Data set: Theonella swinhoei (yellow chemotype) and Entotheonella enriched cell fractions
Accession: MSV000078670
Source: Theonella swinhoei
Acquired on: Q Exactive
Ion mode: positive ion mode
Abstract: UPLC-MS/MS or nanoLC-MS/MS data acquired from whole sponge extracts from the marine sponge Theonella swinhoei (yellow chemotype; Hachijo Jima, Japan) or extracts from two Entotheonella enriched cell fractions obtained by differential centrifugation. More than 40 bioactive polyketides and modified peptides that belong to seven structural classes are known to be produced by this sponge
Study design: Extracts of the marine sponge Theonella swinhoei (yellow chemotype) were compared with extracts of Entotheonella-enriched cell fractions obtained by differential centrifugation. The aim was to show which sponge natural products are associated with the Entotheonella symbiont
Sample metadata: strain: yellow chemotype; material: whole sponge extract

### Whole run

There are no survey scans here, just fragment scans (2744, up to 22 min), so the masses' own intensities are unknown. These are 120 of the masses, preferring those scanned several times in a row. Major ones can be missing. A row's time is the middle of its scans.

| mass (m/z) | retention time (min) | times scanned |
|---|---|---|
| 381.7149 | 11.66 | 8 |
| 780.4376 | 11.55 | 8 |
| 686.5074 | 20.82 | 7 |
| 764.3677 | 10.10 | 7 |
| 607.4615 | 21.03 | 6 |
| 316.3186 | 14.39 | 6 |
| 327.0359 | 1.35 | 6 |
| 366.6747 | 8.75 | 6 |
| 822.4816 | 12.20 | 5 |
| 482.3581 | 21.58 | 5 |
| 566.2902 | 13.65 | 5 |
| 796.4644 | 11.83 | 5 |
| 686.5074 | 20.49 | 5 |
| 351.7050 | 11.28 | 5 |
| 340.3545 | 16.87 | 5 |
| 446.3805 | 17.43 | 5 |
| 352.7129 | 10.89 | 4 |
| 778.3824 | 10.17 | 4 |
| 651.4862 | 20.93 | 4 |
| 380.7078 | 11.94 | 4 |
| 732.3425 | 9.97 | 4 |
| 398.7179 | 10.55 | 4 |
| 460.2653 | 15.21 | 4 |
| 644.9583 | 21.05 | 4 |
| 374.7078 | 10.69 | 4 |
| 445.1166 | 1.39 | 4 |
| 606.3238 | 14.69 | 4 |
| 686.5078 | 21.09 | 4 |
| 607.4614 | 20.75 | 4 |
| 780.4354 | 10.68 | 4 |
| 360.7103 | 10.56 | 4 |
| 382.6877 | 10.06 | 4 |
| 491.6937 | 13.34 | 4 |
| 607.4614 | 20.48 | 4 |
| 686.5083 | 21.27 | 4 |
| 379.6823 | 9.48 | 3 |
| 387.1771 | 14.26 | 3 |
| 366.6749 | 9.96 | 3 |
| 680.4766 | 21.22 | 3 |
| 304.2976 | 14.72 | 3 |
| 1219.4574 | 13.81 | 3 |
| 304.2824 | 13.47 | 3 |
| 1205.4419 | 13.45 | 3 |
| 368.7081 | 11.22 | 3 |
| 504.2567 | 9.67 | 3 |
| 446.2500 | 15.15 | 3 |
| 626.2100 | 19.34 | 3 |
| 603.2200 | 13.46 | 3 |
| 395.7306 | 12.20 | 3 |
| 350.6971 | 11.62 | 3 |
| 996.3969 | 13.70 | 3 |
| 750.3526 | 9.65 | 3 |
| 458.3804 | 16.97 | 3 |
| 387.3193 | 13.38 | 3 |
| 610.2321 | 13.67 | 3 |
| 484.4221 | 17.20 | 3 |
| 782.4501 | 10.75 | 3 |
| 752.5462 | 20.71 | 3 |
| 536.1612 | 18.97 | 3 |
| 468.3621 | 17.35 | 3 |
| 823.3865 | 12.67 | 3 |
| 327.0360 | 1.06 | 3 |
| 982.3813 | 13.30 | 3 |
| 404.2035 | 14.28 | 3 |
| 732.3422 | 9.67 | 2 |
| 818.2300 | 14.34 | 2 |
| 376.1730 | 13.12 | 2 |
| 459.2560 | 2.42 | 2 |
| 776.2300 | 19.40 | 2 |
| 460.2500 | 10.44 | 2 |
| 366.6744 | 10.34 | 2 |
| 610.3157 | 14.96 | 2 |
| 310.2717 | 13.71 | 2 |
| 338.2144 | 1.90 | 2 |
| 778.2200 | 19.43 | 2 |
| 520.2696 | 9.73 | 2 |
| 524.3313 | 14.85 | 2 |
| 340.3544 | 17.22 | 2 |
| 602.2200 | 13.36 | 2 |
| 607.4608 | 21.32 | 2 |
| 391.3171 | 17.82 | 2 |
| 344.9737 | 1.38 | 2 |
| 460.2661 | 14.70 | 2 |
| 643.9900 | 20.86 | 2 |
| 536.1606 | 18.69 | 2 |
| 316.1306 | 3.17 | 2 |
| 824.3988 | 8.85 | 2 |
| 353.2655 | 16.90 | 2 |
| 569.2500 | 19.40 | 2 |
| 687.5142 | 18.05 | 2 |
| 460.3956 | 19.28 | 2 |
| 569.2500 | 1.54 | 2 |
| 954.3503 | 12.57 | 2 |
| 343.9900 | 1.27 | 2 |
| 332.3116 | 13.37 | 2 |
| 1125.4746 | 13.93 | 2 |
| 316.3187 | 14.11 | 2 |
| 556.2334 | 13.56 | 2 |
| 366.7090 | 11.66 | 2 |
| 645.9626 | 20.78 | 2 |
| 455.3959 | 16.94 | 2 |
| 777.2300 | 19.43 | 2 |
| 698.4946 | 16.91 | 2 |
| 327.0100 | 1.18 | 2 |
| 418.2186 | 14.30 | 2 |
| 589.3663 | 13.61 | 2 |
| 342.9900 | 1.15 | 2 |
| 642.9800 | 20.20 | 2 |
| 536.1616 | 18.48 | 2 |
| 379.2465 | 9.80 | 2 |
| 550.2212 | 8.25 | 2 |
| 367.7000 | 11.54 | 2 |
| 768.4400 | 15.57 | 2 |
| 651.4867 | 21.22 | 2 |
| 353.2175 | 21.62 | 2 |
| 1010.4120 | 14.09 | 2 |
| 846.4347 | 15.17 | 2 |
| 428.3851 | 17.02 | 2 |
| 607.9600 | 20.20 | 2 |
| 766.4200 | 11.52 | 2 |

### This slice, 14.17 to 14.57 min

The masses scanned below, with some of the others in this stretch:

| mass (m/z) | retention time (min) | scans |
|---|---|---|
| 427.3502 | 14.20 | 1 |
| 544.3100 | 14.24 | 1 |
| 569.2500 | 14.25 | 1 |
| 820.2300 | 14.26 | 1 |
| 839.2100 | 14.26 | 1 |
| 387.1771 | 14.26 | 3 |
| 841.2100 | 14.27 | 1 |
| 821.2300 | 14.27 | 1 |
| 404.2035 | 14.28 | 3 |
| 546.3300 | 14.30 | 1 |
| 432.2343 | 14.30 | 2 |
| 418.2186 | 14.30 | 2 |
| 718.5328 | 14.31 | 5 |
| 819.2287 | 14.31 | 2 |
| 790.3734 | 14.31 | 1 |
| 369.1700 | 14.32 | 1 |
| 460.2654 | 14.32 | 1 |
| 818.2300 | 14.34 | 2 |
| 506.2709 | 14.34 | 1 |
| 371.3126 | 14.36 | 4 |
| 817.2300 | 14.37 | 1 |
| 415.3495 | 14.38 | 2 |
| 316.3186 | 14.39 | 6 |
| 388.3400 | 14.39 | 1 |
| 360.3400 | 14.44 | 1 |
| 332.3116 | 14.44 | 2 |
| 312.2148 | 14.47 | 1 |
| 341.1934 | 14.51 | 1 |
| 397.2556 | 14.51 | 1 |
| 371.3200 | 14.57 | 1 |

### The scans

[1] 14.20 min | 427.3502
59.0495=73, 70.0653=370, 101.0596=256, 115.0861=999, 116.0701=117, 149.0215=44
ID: Ion C24H47N2O4+, likely [M+H]+ of C24H46N2O4; structure open. Class: Carboxylic acids and derivatives.
Annotated peaks:
  116.0701 C5H10NO2+
  115.0861 C5H11N2O+
  101.0596 C5H9O2+
  70.0653 C4H8N+
  59.0495 C3H7O+

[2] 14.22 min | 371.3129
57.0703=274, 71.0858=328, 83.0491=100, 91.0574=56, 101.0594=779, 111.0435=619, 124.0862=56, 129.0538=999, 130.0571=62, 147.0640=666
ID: Di(2-ethylhexyl) adipate, C22H42O4, [M+H]+, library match (level 2). SMILES CCCCC(CC)COC(=O)CCCCC(=O)OCC(CC)CCCC. Belongs to Fatty Acyls.
Annotated peaks:
  147.0640 C6H11O4+
  129.0538 C6H9O3+
  111.0435 C6H7O2+
  101.0594 C5H9O2+
  83.0491 C5H7O+
  71.0858 C5H11+
  57.0703 C4H9+

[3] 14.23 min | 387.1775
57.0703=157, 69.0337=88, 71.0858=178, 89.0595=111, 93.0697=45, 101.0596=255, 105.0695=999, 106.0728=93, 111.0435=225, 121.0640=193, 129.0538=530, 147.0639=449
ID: Best ion formula, uncertain: C22H27O6+.
Annotated peaks:
  147.0639 C6H11O4+
  129.0538 C6H9O3+
  121.0640 C8H9O+
  111.0435 C6H7O2+
  105.0695 C8H9+
  101.0596 C5H9O2+
  93.0697 C7H9+
  71.0858 C5H11+
  69.0337 C4H5O+
  57.0703 C4H9+

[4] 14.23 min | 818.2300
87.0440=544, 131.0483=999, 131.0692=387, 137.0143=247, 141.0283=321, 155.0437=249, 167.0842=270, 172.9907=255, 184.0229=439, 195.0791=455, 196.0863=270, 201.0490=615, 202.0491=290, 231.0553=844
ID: By mass alone: 141.0283 C5H5N2O3+, 87.0440 C4H7O2+. Formula: undetermined. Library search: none.

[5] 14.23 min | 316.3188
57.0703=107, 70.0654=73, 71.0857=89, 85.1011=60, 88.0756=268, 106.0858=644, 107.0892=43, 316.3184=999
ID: The ion is C19H42NO2+.
Annotated peaks:
  316.3184 precursor
  85.1011 C6H13+
  71.0857 C5H11+
  57.0703 C4H9+

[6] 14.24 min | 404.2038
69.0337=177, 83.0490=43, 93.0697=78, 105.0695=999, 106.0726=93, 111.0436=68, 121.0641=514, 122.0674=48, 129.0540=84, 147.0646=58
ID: Ion C22H30NO6+, likely [M+NH4]+ of C22H26O6; structure open.
Annotated peaks:
  147.0646 C6H11O4+
  129.0540 C6H9O3+
  121.0641 C8H9O+
  111.0436 C6H7O2+
  105.0695 C8H9+
  93.0697 C7H9+
  83.0490 C5H7O+
  69.0337 C4H5O+
Possible structures for C22H26O6 [M+NH4]+ (probability):
  Cc1ccc(C2OC3COC(c4ccc(C)cc4)OC3C(C(O)CO)O2)cc1, p=0.47
  Cc1ccc(C2OCC(C(O)C(O)C3COC(c4ccc(C)cc4)O3)O2)cc1, p=0.09
  Cc1ccccc1C1OC2COC(c3ccccc3C)OC2C(C(O)CO)O1, p=0.04
  Cc1ccc(C2OCC(C3OC(c4ccc(C)cc4)OC3C(O)CO)O2)cc1, p=0.03
  not listed, p=0.37

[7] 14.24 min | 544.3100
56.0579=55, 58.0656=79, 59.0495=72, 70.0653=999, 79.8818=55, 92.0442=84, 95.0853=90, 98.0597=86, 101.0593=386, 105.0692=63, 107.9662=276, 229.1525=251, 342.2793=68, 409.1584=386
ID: By mass alone: 105.0692 C8H9+, 101.0593 C5H9O2+, 98.0597 C5H8NO+, 95.0853 C7H11+, 70.0653 C4H8N+. Possible markers: 70.0653 (proline immonium). Formula: undetermined. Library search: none.

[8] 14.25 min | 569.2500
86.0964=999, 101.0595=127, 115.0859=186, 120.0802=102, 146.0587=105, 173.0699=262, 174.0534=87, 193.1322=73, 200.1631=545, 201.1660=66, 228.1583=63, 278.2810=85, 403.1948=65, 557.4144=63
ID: By mass alone: 120.0802 C8H10N+, 115.0859 C5H11N2O+, 101.0595 C5H9O2+, 86.0964 C5H12N+. Possible markers: 86.0964 (leucine or isoleucine immonium). Formula: undetermined. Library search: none.

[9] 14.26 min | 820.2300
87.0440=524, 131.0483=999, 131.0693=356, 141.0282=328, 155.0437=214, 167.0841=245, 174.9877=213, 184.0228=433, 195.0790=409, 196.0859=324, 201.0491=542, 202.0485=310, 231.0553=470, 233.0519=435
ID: By mass alone: 155.0437 C6H7N2O3+, 141.0282 C5H5N2O3+, 131.0693 C6H11O3+, 87.0440 C4H7O2+. Formula: undetermined. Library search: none.

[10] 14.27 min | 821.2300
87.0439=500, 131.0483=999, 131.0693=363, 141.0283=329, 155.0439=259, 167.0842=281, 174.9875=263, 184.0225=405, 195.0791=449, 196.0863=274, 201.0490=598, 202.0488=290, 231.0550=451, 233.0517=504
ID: By mass alone: 155.0439 C6H7N2O3+, 141.0283 C5H5N2O3+, 131.0693 C6H11O3+, 87.0439 C4H7O2+. Formula: undetermined. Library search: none.

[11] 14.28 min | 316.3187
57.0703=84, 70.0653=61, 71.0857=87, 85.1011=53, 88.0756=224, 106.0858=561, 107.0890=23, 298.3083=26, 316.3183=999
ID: The ion is C19H42NO2+.
Annotated peaks:
  316.3183 precursor
  298.3083 C19H40NO+ (loss of H2O)
  85.1011 C6H13+
  71.0857 C5H11+
  57.0703 C4H9+

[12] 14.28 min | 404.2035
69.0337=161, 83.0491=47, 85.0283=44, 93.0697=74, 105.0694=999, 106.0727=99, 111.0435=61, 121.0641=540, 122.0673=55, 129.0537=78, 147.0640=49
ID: Ion C22H30NO6+, likely [M+NH4]+ of C22H26O6; structure open.
Annotated peaks:
  147.0640 C6H11O4+
  129.0537 C6H9O3+
  121.0641 C8H9O+
  111.0435 C6H7O2+
  105.0694 C8H9+
  93.0697 C7H9+
  85.0283 C4H5O2+
  83.0491 C5H7O+
  69.0337 C4H5O+
Possible structures for C22H26O6 [M+NH4]+ (probability):
  Cc1ccc(C2OC3COC(c4ccc(C)cc4)OC3C(C(O)CO)O2)cc1, p=0.47
  Cc1ccc(C2OCC(C(O)C(O)C3COC(c4ccc(C)cc4)O3)O2)cc1, p=0.09
  Cc1ccccc1C1OC2COC(c3ccccc3C)OC2C(C(O)CO)O1, p=0.04
  Cc1ccc(C2OCC(C3OC(c4ccc(C)cc4)OC3C(O)CO)O2)cc1, p=0.03
  not listed, p=0.37

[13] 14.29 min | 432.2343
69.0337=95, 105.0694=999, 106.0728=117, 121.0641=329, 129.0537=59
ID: Ion C24H34NO6+, likely [M+NH4]+ of C24H30O6; structure open.
Annotated peaks:
  129.0537 C6H9O3+
  121.0641 C8H9O+
  105.0694 C8H9+
  69.0337 C4H5O+

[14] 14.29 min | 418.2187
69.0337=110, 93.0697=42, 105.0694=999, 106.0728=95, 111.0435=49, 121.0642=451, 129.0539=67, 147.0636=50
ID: Best ion formula, uncertain: C23H32NO6+.
Annotated peaks:
  147.0636 C6H11O4+
  129.0539 C6H9O3+
  121.0642 C8H9O+
  111.0435 C6H7O2+
  105.0694 C8H9+
  93.0697 C7H9+
  69.0337 C4H5O+

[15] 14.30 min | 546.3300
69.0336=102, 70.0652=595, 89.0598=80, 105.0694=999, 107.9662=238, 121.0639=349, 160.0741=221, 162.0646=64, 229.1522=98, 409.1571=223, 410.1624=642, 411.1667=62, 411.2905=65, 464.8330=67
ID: By mass alone: 121.0639 C8H9O+, 105.0694 C8H9+, 89.0598 C4H9O2+, 70.0652 C4H8N+, 69.0336 C4H5O+. Possible markers: 70.0652 (proline immonium). Formula: undetermined. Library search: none.

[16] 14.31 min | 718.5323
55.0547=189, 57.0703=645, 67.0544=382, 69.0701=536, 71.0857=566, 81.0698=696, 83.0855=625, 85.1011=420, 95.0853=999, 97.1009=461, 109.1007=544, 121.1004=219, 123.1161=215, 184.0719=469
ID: The ion is C39H77NO8P+. Class: Glycerophospholipids.
Annotated peaks:
  184.0719 C5H15NO4P+
  123.1161 C9H15+
  121.1004 C9H13+
  109.1007 C8H13+
  97.1009 C7H13+
  95.0853 C7H11+
  85.1011 C6H13+
  83.0855 C6H11+
  81.0698 C6H9+
  71.0857 C5H11+
  69.0701 C5H9+
  67.0544 C5H7+
  57.0703 C4H9+
  55.0547 C4H7+

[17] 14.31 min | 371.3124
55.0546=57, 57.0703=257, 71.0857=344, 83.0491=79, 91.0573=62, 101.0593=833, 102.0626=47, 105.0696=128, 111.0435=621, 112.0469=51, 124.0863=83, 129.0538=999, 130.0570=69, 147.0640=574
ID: Neutral formula C22H42O4 ([M+H]+); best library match Di(2-ethylhexyl) adipate, SMILES CCCCC(CC)COC(=O)CCCCC(=O)OCC(CC)CCCC.
Annotated peaks:
  147.0640 C6H11O4+
  129.0538 C6H9O3+
  111.0435 C6H7O2+
  101.0593 C5H9O2+
  83.0491 C5H7O+
  71.0857 C5H11+
  57.0703 C4H9+
  55.0546 C4H7+

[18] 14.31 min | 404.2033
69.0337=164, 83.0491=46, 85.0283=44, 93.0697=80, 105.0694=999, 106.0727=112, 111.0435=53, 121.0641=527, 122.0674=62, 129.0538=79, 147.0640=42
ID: Ion C22H30NO6+, likely [M+NH4]+ of C22H26O6; structure open.
Annotated peaks:
  147.0640 C6H11O4+
  129.0538 C6H9O3+
  121.0641 C8H9O+
  111.0435 C6H7O2+
  105.0694 C8H9+
  93.0697 C7H9+
  85.0283 C4H5O2+
  83.0491 C5H7O+
  69.0337 C4H5O+
Possible structures for C22H26O6 [M+NH4]+ (probability):
  Cc1ccc(C2OC3COC(c4ccc(C)cc4)OC3C(C(O)CO)O2)cc1, p=0.47
  Cc1ccc(C2OCC(C(O)C(O)C3COC(c4ccc(C)cc4)O3)O2)cc1, p=0.09
  Cc1ccccc1C1OC2COC(c3ccccc3C)OC2C(C(O)CO)O1, p=0.04
  Cc1ccc(C2OCC(C3OC(c4ccc(C)cc4)OC3C(O)CO)O2)cc1, p=0.03
  not listed, p=0.37

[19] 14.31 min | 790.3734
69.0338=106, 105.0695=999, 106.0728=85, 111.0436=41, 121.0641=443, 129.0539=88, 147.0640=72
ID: Comes out with scan 6, and the two masses fit one molecule, C22H26O6, as [M+NH4]+ there and [2M+NH4]+ here. That would make the ion C44H56NO12+.
Annotated peaks:
  147.0640 C6H11O4+
  129.0539 C6H9O3+
  121.0641 C8H9O+
  111.0436 C6H7O2+
  105.0695 C8H9+
  69.0338 C4H5O+

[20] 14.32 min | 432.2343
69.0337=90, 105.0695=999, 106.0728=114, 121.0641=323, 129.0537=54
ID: Ion C24H34NO6+, likely [M+NH4]+ of C24H30O6; structure open.
Annotated peaks:
  129.0537 C6H9O3+
  121.0641 C8H9O+
  105.0695 C8H9+
  69.0337 C4H5O+

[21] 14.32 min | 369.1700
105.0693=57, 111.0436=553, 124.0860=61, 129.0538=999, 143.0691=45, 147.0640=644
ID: By mass alone: 129.0538 C6H9O3+, 124.0860 C6H10N3+, 111.0436 C6H7O2+, 105.0693 C8H9+. Formula candidates: C19H29O5S+, score 0.28. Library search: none.

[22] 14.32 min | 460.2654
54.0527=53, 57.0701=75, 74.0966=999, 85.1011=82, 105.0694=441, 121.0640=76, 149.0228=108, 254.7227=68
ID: Formula candidates: C26H38NO6+, score 0.67. Assuming C26H38NO6+: assigned ions: 149.0228 C8H5O3+, 121.0640 C8H9O+, 105.0694 C8H9+, 85.1011 C6H13+, 74.0966 C4H12N+, 57.0701 C4H9+. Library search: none.

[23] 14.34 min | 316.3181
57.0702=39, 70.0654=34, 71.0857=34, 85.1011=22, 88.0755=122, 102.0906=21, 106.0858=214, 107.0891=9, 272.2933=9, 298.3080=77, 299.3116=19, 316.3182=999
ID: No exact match. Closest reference: Lauryldiethanolamine, CCCCCCCCCCCCN(CCO)CCO ([M+H]+ 274.2741), shifted by +42.0470 (+C3H6). So [M+H]+ of C19H41NO2. Suggests C3H6 more (longer chain). Treat the relationship as a lead only.
Annotated peaks:
  316.3182 precursor
  298.3080 C19H40NO+ (loss of H2O)
  272.2933 C17H38NO+ (loss of C2H4O)
  106.0858 C4H12NO2+
  102.0906 C5H12NO+
  88.0755 C4H10NO+
  85.1011 C6H13+
  71.0857 C5H11+
  70.0654 C4H8N+
  57.0702 C4H9+

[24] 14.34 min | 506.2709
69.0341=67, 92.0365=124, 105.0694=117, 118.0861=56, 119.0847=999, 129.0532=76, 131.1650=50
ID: Ion C27H40NO8+, likely [M+NH4]+ of C27H36O8; structure open.
Annotated peaks:
  129.0532 C6H9O3+
  119.0847 C9H11+
  105.0694 C8H9+
  69.0341 C4H5O+

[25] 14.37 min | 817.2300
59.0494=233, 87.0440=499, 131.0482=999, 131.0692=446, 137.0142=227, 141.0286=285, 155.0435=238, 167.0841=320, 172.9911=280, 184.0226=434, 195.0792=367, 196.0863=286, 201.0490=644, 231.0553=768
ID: By mass alone: 141.0286 C5H5N2O3+, 87.0440 C4H7O2+, 59.0494 C3H7O+. Formula: undetermined. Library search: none.

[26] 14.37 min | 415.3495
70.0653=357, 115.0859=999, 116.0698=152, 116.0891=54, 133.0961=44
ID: Ion C23H47N2O4+, likely [M+H]+ of C23H46N2O4; structure open. Class: Carboxylic acids and derivatives.
Annotated peaks:
  133.0961 C5H13N2O2+
  116.0698 C5H10NO2+
  115.0859 C5H11N2O+
  70.0653 C4H8N+
Possible structures for C23H46N2O4 [M+H]+ (probability):
  3-hydroxyoctadecanoyl ornithine, CCCCCCCCCCCCCCCC(O)CC(=O)NC(CCCN)C(=O)O, p=0.19
  not listed, p=0.81

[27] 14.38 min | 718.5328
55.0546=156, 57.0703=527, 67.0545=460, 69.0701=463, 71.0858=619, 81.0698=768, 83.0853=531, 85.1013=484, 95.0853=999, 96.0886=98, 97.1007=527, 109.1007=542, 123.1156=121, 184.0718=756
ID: The ion is C39H77NO8P+. Class: Glycerophospholipids.
Annotated peaks:
  184.0718 C5H15NO4P+
  123.1156 C9H15+
  109.1007 C8H13+
  97.1007 C7H13+
  95.0853 C7H11+
  85.1013 C6H13+
  83.0853 C6H11+
  81.0698 C6H9+
  71.0858 C5H11+
  69.0701 C5H9+
  67.0545 C5H7+
  57.0703 C4H9+
  55.0546 C4H7+

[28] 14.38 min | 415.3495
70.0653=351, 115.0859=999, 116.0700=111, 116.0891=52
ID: Ion C23H47N2O4+, likely [M+H]+ of C23H46N2O4; structure open. Class: Carboxylic acids and derivatives.
Annotated peaks:
  116.0700 C5H10NO2+
  115.0859 C5H11N2O+
  70.0653 C4H8N+
Possible structures for C23H46N2O4 [M+H]+ (probability):
  3-hydroxyoctadecanoyl ornithine, CCCCCCCCCCCCCCCC(O)CC(=O)NC(CCCN)C(=O)O, p=0.19
  not listed, p=0.81

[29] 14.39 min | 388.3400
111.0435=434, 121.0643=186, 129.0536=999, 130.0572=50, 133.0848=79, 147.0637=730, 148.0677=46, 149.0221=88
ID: [M+NH4]+ of C22H42O4, probably Di(2-ethylhexyl) adipate, CCCCC(CC)COC(=O)CCCCC(=O)OCC(CC)CCCC. Class: Fatty Acyls.
Annotated peaks:
  147.0637 C6H11O4+
  129.0536 C6H9O3+
  121.0643 C8H9O+
  111.0435 C6H7O2+
Possible structures for C22H42O4 [M+NH4]+ (probability):
  Di(2-ethylhexyl) adipate, CCCCC(CC)COC(=O)CCCCC(=O)OCC(CC)CCCC, p=0.89
  not listed, p=0.11

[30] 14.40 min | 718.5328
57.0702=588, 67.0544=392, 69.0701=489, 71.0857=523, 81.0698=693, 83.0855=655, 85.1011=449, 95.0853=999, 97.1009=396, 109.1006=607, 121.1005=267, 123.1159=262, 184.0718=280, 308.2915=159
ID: The ion is C39H77NO8P+. Class: Glycerophospholipids.
Annotated peaks:
  184.0718 C5H15NO4P+
  123.1159 C9H15+
  121.1005 C9H13+
  109.1006 C8H13+
  97.1009 C7H13+
  95.0853 C7H11+
  85.1011 C6H13+
  83.0855 C6H11+
  81.0698 C6H9+
  71.0857 C5H11+
  69.0701 C5H9+
  67.0544 C5H7+
  57.0702 C4H9+

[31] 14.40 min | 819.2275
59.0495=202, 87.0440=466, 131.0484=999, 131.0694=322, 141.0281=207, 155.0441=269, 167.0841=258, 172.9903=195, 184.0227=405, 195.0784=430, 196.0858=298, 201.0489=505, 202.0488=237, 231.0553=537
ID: By mass alone: 155.0441 C6H7N2O3+, 131.0694 C6H11O3+, 87.0440 C4H7O2+. Formula: undetermined. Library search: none.

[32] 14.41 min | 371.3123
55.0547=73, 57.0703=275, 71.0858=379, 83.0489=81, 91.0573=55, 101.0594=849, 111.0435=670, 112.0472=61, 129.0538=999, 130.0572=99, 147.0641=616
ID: Neutral formula C22H42O4 ([M+H]+); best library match Di(2-ethylhexyl) adipate, SMILES CCCCC(CC)COC(=O)CCCCC(=O)OCC(CC)CCCC. Class: Lipids and lipid-like molecules > Fatty Acyls.
Annotated peaks:
  147.0641 C6H11O4+
  129.0538 C6H9O3+
  111.0435 C6H7O2+
  101.0594 C5H9O2+
  83.0489 C5H7O+
  71.0858 C5H11+
  57.0703 C4H9+
  55.0547 C4H7+

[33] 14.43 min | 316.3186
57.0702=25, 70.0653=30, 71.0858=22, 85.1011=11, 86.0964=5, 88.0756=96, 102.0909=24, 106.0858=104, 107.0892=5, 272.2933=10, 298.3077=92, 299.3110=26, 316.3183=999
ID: The ion is C19H42NO2+.
Annotated peaks:
  316.3183 precursor
  272.2933 C17H38NO+ (loss of C2H4O)
  85.1011 C6H13+
  71.0858 C5H11+
  57.0702 C4H9+

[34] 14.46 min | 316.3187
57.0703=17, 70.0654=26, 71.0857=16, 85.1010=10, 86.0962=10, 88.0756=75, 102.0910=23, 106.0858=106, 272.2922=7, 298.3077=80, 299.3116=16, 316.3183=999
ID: The ion is C19H42NO2+.
Annotated peaks:
  316.3183 precursor
  85.1010 C6H13+
  71.0857 C5H11+
  57.0703 C4H9+

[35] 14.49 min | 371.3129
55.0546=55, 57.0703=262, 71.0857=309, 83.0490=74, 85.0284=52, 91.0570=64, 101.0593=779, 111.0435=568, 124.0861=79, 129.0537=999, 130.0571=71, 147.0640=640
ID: Putatively Di(2-ethylhexyl) adipate (C22H42O4, [M+H]+): CCCCC(CC)COC(=O)CCCCC(=O)OCC(CC)CCCC.
Annotated peaks:
  147.0640 C6H11O4+
  129.0537 C6H9O3+
  111.0435 C6H7O2+
  101.0593 C5H9O2+
  83.0490 C5H7O+
  71.0857 C5H11+
  57.0703 C4H9+
  55.0546 C4H7+

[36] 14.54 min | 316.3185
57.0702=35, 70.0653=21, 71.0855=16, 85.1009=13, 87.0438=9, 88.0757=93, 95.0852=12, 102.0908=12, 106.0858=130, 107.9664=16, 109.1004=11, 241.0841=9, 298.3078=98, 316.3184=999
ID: The ion is C19H42NO2+.
Annotated peaks:
  316.3184 precursor
  298.3078 C19H40NO+ (loss of H2O)
  109.1004 C8H13+
  95.0852 C7H11+
  87.0438 C4H7O2+
  85.1009 C6H13+
  71.0855 C5H11+
  57.0702 C4H9+

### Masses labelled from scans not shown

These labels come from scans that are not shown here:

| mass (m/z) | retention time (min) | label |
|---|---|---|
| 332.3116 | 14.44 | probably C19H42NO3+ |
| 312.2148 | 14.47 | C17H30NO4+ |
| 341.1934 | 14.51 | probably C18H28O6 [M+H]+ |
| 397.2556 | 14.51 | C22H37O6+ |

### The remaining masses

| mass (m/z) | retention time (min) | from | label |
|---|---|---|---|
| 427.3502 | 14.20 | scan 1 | probably C24H46N2O4 [M+H]+ |
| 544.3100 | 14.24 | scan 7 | unassigned |
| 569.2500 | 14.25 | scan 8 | unassigned |
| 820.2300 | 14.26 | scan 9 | unassigned |
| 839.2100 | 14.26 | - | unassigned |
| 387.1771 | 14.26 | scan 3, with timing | probably [M+H]+ of the molecule that gives 404.2035 (C22H26O6) |
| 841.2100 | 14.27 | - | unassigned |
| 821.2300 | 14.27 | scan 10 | unassigned |
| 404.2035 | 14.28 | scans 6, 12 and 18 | probably C22H26O6 [M+NH4]+ |
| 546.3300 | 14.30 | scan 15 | unassigned |
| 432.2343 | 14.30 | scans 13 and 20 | probably C24H30O6 [M+NH4]+ |
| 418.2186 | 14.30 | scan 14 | tentatively C23H32NO6+ |
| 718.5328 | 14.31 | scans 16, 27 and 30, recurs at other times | C39H77NO8P+ (perhaps background, or a peak's tail) |
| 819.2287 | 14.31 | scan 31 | unassigned |
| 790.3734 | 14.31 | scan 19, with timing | probably [2M+NH4]+ of the molecule that gives 404.2035 (C22H26O6) |
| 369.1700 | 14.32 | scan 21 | unassigned |
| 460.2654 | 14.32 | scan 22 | unassigned |
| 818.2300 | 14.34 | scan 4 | unassigned |
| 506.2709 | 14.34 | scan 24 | probably C27H36O8 [M+NH4]+ |
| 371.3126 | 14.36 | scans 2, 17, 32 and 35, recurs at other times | putatively Di(2-ethylhexyl) adipate, C22H42O4 [M+H]+, usually a lab contaminant (perhaps background, or a peak's tail) |
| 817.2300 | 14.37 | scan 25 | unassigned |
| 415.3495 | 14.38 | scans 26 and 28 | probably C23H46N2O4 [M+H]+ |
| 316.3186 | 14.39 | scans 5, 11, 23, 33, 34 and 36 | probably C19H41NO2 [M+H]+ |
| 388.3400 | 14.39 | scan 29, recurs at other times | likely Di(2-ethylhexyl) adipate, C22H42O4 [M+NH4]+, usually a lab contaminant (perhaps background, or a peak's tail) |
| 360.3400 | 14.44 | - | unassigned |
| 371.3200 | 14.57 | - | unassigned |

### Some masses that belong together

- At 14.28 min, 3 masses probably come from one molecule, C22H26O6: 404.2035 [M+NH4]+, 387.1771 [M+H]+ and 790.3734 [2M+NH4]+.